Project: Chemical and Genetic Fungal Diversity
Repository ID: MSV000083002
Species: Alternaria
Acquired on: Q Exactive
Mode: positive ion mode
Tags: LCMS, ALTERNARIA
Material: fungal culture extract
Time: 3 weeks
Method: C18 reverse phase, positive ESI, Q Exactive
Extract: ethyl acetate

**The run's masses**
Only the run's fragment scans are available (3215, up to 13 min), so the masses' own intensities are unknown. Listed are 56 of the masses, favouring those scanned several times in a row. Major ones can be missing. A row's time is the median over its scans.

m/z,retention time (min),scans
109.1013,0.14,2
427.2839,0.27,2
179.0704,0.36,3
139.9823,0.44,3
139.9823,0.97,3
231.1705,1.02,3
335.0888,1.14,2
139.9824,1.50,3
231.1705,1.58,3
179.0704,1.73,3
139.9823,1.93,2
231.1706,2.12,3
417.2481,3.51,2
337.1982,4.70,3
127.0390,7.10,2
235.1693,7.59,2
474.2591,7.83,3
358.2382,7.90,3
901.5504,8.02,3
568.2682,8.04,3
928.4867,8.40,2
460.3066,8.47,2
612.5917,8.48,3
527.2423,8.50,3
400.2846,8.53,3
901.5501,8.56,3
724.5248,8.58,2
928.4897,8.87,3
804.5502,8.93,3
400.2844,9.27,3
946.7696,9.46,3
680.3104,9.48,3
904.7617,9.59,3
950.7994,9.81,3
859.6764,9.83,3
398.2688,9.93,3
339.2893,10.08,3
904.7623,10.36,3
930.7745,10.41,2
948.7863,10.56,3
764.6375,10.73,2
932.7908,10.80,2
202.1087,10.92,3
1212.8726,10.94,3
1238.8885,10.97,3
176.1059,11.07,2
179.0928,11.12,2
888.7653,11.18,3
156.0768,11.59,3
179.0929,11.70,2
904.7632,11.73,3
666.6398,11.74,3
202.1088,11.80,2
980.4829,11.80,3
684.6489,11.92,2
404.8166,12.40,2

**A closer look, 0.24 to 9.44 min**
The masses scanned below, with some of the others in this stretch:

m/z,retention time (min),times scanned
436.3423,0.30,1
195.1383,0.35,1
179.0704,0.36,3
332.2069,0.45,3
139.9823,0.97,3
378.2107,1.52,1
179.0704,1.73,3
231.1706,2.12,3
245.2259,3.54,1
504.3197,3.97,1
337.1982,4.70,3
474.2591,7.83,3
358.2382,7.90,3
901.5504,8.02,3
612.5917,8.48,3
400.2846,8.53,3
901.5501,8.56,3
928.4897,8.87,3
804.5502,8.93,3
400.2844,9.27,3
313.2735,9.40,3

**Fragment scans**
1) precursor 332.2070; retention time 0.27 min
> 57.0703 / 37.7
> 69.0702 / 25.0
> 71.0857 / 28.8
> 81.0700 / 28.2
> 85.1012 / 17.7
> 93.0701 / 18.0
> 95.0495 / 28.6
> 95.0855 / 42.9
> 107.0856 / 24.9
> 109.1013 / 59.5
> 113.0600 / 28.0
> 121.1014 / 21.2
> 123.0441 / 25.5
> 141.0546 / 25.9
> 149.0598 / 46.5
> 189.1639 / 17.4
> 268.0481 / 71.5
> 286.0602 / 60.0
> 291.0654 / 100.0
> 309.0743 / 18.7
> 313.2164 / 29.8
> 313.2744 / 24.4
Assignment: Ion formula probably C16H30NO6+. A better scan would help confirm this.
Assigned peaks:
- m/z 57.0703 C4H9+
- m/z 69.0702 C5H9+
- m/z 71.0857 C5H11+
- m/z 81.0700 C6H9+
- m/z 85.1012 C6H13+
- m/z 93.0701 C7H9+
- m/z 95.0495 C6H7O+
- m/z 95.0855 C7H11+
- m/z 107.0856 C8H11+
- m/z 109.1013 C8H13+
- m/z 113.0600 C6H9O2+
- m/z 123.0441 C7H7O2+
- m/z 141.0546 C7H9O3+
- m/z 149.0598 C9H9O2+
- m/z 189.1639 C14H21+

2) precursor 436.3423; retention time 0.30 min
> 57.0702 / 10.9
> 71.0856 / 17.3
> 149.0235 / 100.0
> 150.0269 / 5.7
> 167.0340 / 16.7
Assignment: Ion C26H46NO4+, likely [M+NH4]+ of C26H42O4; structure open. Class: Benzene and substituted derivatives.
Ranked candidates for C26H42O4 [M+NH4]+:
- Dinonyl phthalate, CCCCCCCCCOC(=O)c1ccccc1C(=O)OCCCCCCCCC, p=0.11
- Octyl decyl phthalate, CCCCCCCCCCOC(=O)c1ccccc1C(=O)OCCCCCCCC, p=0.05
- 1-O-heptyl 2-O-undecyl benzene-1,2-dicarboxylate, CCCCCCCCCCCOC(=O)c1ccccc1C(=O)OCCCCCCC, p=0.04
- bis(2-ethylheptyl) benzene-1,2-dicarboxylate, CCCCCC(CC)COC(=O)c1ccccc1C(=O)OCC(CC)CCCCC, p=0.03
- something else, p=0.77
Assigned peaks:
- m/z 57.0702 C4H9+
- m/z 71.0856 C5H11+
- m/z 149.0235 C8H5O3+
- m/z 167.0340 C8H7O4+

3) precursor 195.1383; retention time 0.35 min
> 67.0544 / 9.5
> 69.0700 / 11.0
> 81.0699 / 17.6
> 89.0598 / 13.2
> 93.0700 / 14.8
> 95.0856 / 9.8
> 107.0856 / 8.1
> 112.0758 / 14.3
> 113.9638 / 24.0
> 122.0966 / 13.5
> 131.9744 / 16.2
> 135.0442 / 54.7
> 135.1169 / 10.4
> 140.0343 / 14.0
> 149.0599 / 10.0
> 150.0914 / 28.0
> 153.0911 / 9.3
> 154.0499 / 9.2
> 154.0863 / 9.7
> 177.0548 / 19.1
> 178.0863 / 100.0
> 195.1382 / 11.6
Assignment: Ion C12H19O2+, likely [M+H]+ of C12H18O2; structure open. Much of the strong signal is not assigned to this ion.

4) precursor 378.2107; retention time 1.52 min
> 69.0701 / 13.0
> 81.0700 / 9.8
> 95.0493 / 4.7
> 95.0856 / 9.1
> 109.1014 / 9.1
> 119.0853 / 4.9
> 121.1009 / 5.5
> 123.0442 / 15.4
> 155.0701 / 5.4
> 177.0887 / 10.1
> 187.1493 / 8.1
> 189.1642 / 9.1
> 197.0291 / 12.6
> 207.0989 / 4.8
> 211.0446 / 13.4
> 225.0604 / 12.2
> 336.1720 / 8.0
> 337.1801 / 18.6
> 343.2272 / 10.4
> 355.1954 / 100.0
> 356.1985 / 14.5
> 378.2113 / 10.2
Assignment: Low-mass fragments fit 155.0701 C8H11O3+, 123.0442 C7H7O2+, 109.1014 C8H13+, 95.0856 C7H11+, 81.0700 C6H9+, 69.0701 C5H9+. Formula: undetermined. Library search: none.

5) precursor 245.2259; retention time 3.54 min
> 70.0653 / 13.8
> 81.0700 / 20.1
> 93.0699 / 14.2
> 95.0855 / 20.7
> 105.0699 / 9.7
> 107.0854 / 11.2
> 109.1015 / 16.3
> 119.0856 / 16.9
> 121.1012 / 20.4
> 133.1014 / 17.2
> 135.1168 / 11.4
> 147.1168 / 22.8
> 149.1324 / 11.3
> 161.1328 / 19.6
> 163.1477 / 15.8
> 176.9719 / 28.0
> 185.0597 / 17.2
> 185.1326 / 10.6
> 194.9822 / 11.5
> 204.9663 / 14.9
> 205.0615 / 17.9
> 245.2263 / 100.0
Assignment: Low-mass fragments fit 161.1328 C12H17+, 149.1324 C11H17+, 147.1168 C11H15+, 135.1168 C10H15+, 133.1014 C10H13+, 119.0856 C9H11+, 109.1015 C8H13+, 107.0854 C8H11+, 105.0699 C8H9+, 95.0855 C7H11+, 93.0699 C7H9+, 81.0700 C6H9+. Formula: undetermined. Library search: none.

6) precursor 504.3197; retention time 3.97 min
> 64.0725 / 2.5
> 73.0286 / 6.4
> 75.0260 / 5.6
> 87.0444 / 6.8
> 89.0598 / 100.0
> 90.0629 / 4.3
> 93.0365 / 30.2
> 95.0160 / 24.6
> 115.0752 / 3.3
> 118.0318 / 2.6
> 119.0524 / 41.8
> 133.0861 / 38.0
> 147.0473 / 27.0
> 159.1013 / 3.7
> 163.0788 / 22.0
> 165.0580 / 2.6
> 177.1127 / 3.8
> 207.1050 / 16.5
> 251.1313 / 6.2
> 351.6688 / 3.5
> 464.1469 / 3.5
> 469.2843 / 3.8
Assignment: Low-mass fragments fit 133.0861 C6H13O3+, 89.0598 C4H9O2+, 87.0444 C4H7O2+, 73.0286 C3H5O2+. Commonly read as 133.0861 (polyethylene glycol unit), 89.0598 (polyethylene glycol unit), though other structures fit. Formula: undetermined. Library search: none.

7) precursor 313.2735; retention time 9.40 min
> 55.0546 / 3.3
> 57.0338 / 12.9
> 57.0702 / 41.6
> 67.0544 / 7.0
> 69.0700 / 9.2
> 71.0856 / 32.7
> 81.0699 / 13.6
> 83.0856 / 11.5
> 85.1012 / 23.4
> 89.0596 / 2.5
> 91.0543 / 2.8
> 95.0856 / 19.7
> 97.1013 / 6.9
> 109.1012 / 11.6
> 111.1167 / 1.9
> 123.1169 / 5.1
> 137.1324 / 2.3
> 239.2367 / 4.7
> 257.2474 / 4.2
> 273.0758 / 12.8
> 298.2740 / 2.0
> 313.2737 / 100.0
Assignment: The ion is C19H37O3+. Class: Glycerolipids.
Assigned peaks:
- m/z 55.0546 C4H7+
- m/z 57.0338 C3H5O+
- m/z 57.0702 C4H9+
- m/z 67.0544 C5H7+
- m/z 69.0700 C5H9+
- m/z 71.0856 C5H11+
- m/z 81.0699 C6H9+
- m/z 83.0856 C6H11+
- m/z 85.1012 C6H13+
- m/z 91.0543 C7H7+
- m/z 95.0856 C7H11+
- m/z 97.1013 C7H13+
- m/z 109.1012 C8H13+
- m/z 111.1167 C8H15+
- m/z 123.1169 C9H15+
- m/z 137.1324 C10H17+
- m/z 239.2367 C16H31O+ (loss of C3H6O2)
- m/z 257.2474 C16H33O2+ (loss of C3H4O)
- m/z 313.2737 precursor

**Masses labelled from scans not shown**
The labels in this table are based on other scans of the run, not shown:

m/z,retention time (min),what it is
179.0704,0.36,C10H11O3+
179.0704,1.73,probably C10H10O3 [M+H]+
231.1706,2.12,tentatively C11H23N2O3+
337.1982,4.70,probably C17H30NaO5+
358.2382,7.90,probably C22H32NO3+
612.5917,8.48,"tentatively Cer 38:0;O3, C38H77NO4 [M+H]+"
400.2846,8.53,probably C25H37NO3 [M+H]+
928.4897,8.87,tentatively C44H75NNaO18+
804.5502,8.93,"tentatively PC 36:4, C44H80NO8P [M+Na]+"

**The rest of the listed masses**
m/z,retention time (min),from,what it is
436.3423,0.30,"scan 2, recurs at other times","probably C26H42O4 [M+NH4]+ (perhaps background, or a peak's tail)"
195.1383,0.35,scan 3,probably C12H18O2 [M+H]+ (the spectrum may be mixed)
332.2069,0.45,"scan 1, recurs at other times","tentatively C16H30NO6+ (perhaps background, or a peak's tail)"
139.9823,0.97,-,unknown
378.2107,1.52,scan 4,unknown
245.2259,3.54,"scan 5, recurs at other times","unknown (perhaps background, or a peak's tail)"
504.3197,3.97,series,"probably a PEG-type polymer or detergent, one of a series with steps of C2H4O"
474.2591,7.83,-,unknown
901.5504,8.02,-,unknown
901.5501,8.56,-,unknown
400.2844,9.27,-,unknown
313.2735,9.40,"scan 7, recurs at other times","C19H37O3+ (perhaps background, or a peak's tail)"